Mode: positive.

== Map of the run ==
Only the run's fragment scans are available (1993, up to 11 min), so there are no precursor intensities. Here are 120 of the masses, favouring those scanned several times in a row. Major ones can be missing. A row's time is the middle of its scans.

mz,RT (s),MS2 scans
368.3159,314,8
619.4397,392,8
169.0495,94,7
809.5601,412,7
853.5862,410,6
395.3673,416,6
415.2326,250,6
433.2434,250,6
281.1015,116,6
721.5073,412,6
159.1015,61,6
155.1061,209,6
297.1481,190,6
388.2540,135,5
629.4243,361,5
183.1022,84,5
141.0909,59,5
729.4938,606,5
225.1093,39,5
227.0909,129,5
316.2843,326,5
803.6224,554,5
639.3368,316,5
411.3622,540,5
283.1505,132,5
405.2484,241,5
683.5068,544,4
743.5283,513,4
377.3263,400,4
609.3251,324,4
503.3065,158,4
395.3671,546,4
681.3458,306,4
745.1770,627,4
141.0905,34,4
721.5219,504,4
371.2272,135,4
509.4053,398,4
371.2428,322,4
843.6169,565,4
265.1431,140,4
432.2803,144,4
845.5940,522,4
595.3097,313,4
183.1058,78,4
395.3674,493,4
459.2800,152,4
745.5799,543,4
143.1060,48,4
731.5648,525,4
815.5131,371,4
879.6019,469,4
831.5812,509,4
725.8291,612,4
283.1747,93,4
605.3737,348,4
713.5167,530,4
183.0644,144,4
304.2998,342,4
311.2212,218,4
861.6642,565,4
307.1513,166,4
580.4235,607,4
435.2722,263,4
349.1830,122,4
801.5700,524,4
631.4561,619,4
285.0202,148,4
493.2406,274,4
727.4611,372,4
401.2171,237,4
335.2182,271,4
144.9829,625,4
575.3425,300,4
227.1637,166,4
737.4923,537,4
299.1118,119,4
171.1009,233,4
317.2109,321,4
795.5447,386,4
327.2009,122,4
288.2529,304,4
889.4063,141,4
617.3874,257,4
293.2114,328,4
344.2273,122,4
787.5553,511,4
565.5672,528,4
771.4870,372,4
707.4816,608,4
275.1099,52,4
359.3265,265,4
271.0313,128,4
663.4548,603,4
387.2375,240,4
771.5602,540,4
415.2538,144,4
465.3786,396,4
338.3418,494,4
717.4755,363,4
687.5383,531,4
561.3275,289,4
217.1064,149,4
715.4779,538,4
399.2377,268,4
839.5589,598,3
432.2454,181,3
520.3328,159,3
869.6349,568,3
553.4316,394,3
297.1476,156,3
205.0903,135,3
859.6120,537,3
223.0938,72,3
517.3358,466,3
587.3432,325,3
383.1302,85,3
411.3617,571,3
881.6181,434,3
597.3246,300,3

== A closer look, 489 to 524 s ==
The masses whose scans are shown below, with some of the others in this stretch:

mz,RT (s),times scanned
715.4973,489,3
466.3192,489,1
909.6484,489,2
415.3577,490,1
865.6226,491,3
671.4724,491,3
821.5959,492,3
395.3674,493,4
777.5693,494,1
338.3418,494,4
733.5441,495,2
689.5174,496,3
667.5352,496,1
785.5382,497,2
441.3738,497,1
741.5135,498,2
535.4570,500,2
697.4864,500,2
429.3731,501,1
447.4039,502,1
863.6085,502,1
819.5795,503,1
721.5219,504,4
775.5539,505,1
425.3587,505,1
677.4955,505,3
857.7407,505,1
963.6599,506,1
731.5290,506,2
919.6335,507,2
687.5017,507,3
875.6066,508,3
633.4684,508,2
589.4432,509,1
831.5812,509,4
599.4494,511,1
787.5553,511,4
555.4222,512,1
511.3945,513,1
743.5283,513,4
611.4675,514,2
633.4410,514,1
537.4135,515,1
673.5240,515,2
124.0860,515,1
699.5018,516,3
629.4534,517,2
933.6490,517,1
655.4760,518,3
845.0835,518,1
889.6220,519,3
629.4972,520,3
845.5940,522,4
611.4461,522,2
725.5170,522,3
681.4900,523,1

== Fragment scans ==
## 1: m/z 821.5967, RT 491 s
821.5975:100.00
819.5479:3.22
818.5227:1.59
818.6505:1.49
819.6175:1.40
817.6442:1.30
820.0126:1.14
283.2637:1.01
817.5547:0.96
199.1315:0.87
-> Best ion formula, uncertain: C42H86NaO13+. Another ion of the same compound would help confirm this.

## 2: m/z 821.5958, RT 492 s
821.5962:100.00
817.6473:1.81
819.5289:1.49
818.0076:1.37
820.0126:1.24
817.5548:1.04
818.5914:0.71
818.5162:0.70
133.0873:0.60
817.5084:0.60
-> Best ion formula, uncertain: C42H86NaO13+. Another ion of the same compound would help confirm this.

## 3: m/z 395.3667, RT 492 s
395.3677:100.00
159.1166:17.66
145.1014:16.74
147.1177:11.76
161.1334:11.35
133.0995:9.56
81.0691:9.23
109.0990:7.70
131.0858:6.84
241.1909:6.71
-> Composition C29H47+; not identified further.

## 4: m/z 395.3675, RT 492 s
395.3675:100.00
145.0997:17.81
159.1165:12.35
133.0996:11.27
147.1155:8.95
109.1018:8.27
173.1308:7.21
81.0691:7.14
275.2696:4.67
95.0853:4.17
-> Composition C29H47+; not identified further. This scan alone may not settle the call. (p = 0.95).
Annotated peaks: 395.3675 C29H47+ precursor; 159.1165 C12H15+; 147.1155 C11H15+; 145.0997 C11H13+; 95.0853 C7H11+; 81.0691 C6H9+

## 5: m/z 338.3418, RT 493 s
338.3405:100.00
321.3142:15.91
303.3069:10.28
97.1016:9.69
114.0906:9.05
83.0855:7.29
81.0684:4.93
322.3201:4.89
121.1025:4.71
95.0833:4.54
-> Likely the lipid FA 22:1 amide (C22H43NO, [M+H]+).

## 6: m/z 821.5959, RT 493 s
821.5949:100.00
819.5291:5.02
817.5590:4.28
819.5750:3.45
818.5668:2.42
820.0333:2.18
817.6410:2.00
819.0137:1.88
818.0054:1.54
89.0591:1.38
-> Best ion formula, uncertain: C42H86NaO13+. Another ion of the same compound would help confirm this.

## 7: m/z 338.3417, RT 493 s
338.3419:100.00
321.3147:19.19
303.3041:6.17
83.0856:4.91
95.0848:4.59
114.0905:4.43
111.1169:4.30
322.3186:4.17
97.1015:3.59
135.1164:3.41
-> A weak lead: FA 22:1 amide, C22H43NO, [M+H]+. (p = 0.50).
Annotated peaks: 338.3419 C22H44NO+ precursor; 321.3147 C22H41O+; 303.3041 C22H39+; 135.1164 C10H15+; 114.0905 C6H12NO+; 111.1169 C8H15+; 97.1015 C7H13+; 95.0848 C7H11+; 83.0856 C6H11+

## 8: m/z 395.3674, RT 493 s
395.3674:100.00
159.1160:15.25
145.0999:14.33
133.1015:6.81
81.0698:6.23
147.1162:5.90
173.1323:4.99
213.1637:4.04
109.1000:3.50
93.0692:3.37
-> Best ion formula, uncertain: C29H47+. (p = 0.88). Class: Steroids and steroid derivatives.
Annotated peaks: 395.3674 C29H47+ precursor; 213.1637 C16H21+; 173.1323 C13H17+; 159.1160 C12H15+; 147.1162 C11H15+; 145.0999 C11H13+; 133.1015 C10H13+; 109.1000 C8H13+; 93.0692 C7H9+; 81.0698 C6H9+
Ranked candidates: Ikshusterol, CCC(CCC(C)C1CCC2C3C(O)C=C4CC(O)CCC4(C)C3CCC12C)C(C)C as [M+H-2H2O]+ 19%; Stigmast-4-ene-3,6-diol, CCC(CCC(C)C1CCC2C3CC(O)C4=CC(O)CCC4(C)C3CCC12C)C(C)C as [M+H-2H2O]+ 4%; CCC(CCC(C)C1CCC2C3C=CC4=CC=CCC4(C)C3CCC12C)C(C)C as [M+H]+ 4%; not listed 73%

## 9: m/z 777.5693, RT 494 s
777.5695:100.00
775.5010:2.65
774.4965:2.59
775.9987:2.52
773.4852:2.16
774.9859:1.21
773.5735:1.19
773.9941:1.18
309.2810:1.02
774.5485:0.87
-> Best ion formula, uncertain: C40H82NaO12+. Another ion of the same compound would help confirm this.

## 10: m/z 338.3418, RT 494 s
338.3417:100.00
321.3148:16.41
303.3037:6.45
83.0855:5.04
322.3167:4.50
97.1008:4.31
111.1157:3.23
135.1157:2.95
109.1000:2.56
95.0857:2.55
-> A weak lead: FA 22:1 amide, C22H43NO, [M+H]+. (p = 0.51).
Annotated peaks: 338.3417 C22H44NO+ precursor; 321.3148 C22H41O+; 303.3037 C22H39+; 135.1157 C10H15+; 111.1157 C8H15+; 109.1000 C8H13+; 97.1008 C7H13+; 95.0857 C7H11+; 83.0855 C6H11+

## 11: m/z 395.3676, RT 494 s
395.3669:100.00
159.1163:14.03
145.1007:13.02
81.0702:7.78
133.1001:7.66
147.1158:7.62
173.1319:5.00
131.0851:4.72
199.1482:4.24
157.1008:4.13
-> Best ion formula, uncertain: C29H47+. (p = 0.88). Class: Steroids and steroid derivatives.
Annotated peaks: 395.3669 C29H47+ precursor; 199.1482 C15H19+; 173.1319 C13H17+; 159.1163 C12H15+; 157.1008 C12H13+; 147.1158 C11H15+; 145.1007 C11H13+; 133.1001 C10H13+; 131.0851 C10H11+; 81.0702 C6H9+
Ranked candidates: Ikshusterol, CCC(CCC(C)C1CCC2C3C(O)C=C4CC(O)CCC4(C)C3CCC12C)C(C)C as [M+H-2H2O]+ 19%; Stigmast-4-ene-3,6-diol, CCC(CCC(C)C1CCC2C3CC(O)C4=CC(O)CCC4(C)C3CCC12C)C(C)C as [M+H-2H2O]+ 4%; CCC(CCC(C)C1CCC2C3C=CC4=CC=CCC4(C)C3CCC12C)C(C)C as [M+H]+ 4%; not listed 73%

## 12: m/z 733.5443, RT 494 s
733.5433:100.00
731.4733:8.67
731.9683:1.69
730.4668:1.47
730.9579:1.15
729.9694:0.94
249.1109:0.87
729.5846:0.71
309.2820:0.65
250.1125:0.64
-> Best ion formula, uncertain: C38H78NaO11+. Another ion of the same compound would help confirm this.

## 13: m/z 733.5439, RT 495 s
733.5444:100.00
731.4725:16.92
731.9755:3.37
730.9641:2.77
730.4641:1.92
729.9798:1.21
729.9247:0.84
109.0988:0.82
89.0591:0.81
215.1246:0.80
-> Best ion formula, uncertain: C38H78NaO11+. Another ion of the same compound would help confirm this.

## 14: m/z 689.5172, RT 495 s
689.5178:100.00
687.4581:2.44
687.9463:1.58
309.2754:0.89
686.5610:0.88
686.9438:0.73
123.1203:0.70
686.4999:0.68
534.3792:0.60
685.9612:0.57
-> Composition C36H74NaO10+; not identified further. Another ion of the same compound would help confirm this.

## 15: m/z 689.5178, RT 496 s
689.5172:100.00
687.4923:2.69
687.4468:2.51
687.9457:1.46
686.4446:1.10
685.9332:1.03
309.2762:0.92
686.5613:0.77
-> Best ion formula, uncertain: C36H74NaO10+. Another ion of the same compound would help confirm this.

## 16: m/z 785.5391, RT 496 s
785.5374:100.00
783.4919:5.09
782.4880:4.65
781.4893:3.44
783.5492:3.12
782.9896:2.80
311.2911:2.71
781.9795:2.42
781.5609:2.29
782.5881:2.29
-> Formula: undetermined. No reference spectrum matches.

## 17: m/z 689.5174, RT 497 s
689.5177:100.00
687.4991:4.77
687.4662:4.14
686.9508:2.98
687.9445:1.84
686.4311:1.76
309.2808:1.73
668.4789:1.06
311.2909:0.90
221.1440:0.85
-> Best ion formula, uncertain: C36H74NaO10+. Another ion of the same compound would help confirm this.

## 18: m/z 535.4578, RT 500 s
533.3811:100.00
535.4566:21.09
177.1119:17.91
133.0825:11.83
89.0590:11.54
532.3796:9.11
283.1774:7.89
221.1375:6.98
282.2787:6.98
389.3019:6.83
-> Composition C30H63O7+; not identified further. This scan alone may not settle the call. Much of the strong signal is not assigned to this ion.

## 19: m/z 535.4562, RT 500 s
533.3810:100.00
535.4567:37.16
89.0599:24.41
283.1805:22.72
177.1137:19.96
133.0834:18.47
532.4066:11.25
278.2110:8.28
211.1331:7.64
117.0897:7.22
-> Best ion formula, uncertain: C30H63O7+. Much of the strong signal is not assigned to this ion.

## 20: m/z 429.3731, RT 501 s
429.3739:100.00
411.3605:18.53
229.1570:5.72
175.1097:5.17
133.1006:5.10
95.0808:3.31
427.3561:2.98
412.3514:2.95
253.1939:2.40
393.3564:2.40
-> Losses from the precursor: H2O to 411.3605. Ranked ion formulas (unconfirmed): C29H49O2+, score 0.91. Assuming C29H49O2+: peaks explained: 411.3605 C29H47O+, 229.1570 C16H21O+, 133.1006 C10H13+. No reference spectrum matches.

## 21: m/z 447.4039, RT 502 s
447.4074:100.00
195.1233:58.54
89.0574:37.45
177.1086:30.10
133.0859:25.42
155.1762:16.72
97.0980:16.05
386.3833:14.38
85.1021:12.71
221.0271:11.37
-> Small ions: 133.0859 C6H13O3+. Commonly read as 133.0859 (polyethylene glycol unit), though other structures fit. Formula: undetermined. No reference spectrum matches.

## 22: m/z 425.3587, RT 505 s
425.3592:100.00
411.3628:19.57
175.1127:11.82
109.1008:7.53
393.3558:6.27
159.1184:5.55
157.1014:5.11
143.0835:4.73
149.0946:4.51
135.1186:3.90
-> Best ion formula, uncertain: C24H50NaO4+. Another ion of the same compound would help confirm this.

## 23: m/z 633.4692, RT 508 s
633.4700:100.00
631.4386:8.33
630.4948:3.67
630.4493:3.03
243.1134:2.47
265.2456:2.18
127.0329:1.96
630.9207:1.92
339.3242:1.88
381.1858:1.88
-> Best ion formula, uncertain: C38H65O7+. This scan alone may not settle the call.

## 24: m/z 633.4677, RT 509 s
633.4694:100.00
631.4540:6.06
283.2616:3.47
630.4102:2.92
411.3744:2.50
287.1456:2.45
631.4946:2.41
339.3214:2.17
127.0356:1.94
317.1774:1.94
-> Formula: undetermined. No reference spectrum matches.

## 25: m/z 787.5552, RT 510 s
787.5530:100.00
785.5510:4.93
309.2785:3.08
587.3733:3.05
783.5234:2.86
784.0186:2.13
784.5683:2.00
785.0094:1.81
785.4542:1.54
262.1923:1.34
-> Formula: undetermined. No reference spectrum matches.

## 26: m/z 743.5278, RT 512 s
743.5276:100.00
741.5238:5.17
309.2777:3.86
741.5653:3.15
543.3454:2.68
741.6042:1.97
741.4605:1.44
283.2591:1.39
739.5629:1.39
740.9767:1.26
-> Formula: undetermined. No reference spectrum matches.

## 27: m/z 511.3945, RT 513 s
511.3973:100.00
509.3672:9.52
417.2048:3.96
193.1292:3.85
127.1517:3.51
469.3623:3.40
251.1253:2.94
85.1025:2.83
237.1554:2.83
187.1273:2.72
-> Best ion formula, uncertain: C28H56NaO6+. Another ion of the same compound would help confirm this.

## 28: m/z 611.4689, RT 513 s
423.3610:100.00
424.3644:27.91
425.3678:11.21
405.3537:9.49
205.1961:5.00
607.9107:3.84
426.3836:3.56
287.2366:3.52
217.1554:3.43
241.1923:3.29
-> C39H63O5+; most likely C39H62O5 as [M+H]+. No structure assigned. This scan alone may not settle the call. (p = 0.79).
Annotated peaks: 423.3610 C30H47O+

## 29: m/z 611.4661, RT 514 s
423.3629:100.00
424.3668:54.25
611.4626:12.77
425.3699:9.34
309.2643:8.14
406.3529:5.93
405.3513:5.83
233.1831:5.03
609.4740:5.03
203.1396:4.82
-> Best ion formula, uncertain: C39H63O5+. This scan alone may not settle the call.

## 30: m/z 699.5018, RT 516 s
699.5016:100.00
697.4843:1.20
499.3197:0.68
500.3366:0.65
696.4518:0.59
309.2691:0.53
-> Best ion formula, uncertain: C45H68N2O2P+.

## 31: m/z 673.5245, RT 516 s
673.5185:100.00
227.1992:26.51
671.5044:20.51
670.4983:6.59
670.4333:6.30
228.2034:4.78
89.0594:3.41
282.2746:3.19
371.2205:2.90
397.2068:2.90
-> Small ions: 89.0594 C4H9O2+. Formula: undetermined. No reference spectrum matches.

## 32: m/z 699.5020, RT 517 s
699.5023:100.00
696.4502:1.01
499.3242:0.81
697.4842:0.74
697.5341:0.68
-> Best ion formula, uncertain: C45H68N2O2P+.

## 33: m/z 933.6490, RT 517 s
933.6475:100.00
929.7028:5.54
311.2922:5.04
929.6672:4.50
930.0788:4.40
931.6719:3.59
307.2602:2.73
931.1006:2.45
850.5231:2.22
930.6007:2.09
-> Best ion formula, uncertain: C48H94NaO15+. Another ion of the same compound would help confirm this.

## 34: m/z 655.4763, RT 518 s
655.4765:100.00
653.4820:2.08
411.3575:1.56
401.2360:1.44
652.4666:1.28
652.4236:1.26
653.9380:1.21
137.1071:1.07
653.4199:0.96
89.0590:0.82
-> Small ions: 137.1071 C8H13N2+, 89.0590 C4H9O2+. Commonly read as 89.0590 (polyethylene glycol unit), though other structures fit. Formula: undetermined. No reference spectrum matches.

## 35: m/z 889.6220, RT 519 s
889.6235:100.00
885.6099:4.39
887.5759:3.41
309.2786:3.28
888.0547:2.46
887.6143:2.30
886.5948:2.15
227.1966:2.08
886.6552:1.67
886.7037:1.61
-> Best ion formula, uncertain: C46H90NaO14+. This scan alone may not settle the call.

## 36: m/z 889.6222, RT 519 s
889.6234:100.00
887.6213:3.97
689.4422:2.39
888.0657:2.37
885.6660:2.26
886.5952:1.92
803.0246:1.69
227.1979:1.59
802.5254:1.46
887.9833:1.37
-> Best ion formula, uncertain: C46H90NaO14+. This scan alone may not settle the call.

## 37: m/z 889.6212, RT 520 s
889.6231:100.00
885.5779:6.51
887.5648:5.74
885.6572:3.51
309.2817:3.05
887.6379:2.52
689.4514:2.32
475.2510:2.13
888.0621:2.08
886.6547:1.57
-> Best ion formula, uncertain: C46H90NaO14+. This scan alone may not settle the call.

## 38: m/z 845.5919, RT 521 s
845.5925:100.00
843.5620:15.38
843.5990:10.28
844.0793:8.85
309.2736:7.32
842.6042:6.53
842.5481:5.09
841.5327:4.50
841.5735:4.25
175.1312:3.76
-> Best ion formula, uncertain: C44H86NaO13+. This scan alone may not settle the call.

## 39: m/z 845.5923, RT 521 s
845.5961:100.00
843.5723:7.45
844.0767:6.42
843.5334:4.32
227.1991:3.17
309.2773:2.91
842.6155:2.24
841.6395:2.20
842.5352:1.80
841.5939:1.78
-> Best ion formula, uncertain: C44H86NaO13+. This scan alone may not settle the call.

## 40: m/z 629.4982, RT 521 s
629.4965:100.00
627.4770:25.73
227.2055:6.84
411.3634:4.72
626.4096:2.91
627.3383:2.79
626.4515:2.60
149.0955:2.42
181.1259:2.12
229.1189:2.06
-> Small ions: 149.0955 C10H13O+. Formula: undetermined. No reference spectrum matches.

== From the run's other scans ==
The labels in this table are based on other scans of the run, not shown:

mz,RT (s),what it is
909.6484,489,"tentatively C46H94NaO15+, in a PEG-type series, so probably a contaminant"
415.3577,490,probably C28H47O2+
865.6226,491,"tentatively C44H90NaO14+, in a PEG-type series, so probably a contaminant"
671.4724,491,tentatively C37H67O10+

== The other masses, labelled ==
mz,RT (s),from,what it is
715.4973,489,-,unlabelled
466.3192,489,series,"probably a PEG-type polymer or detergent, one of a series 44.026 Da apart in neutral mass"
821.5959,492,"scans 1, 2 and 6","tentatively C42H86NaO13+, in a PEG-type series, so probably a contaminant"
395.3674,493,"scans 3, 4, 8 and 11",probably C29H47+
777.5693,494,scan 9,"tentatively C40H82NaO12+, in a PEG-type series, so probably a contaminant"
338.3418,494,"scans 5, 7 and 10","likely FA 22:1 amide, C22H43NO [M+H]+, usually a lab contaminant"
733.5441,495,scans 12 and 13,"tentatively C38H78NaO11+, in a PEG-type series, so probably a contaminant"
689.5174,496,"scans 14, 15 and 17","probably C36H74NaO10+, in a PEG-type series, so probably a contaminant"
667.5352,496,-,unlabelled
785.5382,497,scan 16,unlabelled
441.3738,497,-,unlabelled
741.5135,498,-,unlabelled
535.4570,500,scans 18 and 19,probably C30H63O7+ (the spectrum may be mixed)
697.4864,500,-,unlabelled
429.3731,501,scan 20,unlabelled
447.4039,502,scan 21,unlabelled
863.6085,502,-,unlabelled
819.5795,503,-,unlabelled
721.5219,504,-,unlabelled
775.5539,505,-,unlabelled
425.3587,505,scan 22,tentatively C24H50NaO4+
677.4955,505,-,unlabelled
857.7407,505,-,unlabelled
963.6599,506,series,"probably a PEG-type polymer or detergent, one of a series 44.026 Da apart in neutral mass"
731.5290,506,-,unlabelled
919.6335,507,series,"probably a PEG-type polymer or detergent, one of a series 44.026 Da apart in neutral mass"
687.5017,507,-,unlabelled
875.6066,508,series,"probably a PEG-type polymer or detergent, one of a series 44.026 Da apart in neutral mass"
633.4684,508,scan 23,tentatively C38H65O7+
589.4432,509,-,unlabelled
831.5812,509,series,"probably a PEG-type polymer or detergent, one of a series 44.026 Da apart in neutral mass"
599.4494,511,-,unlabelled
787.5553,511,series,"probably a PEG-type polymer or detergent, one of a series 44.026 Da apart in neutral mass"
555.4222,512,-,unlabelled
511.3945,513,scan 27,tentatively C28H56NaO6+
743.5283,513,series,"probably a PEG-type polymer or detergent, one of a series 44.026 Da apart in neutral mass"
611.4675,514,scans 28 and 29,probably C39H62O5 [M+H]+
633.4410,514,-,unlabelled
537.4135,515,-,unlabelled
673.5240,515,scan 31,unlabelled
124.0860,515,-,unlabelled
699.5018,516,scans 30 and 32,tentatively C45H68N2O2P+
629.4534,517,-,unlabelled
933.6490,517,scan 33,tentatively C48H94NaO15+
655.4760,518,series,"probably a PEG-type polymer or detergent, one of a series 44.026 Da apart in neutral mass"
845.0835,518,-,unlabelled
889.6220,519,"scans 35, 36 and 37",tentatively C46H90NaO14+
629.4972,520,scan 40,unlabelled
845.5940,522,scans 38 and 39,tentatively C44H86NaO13+
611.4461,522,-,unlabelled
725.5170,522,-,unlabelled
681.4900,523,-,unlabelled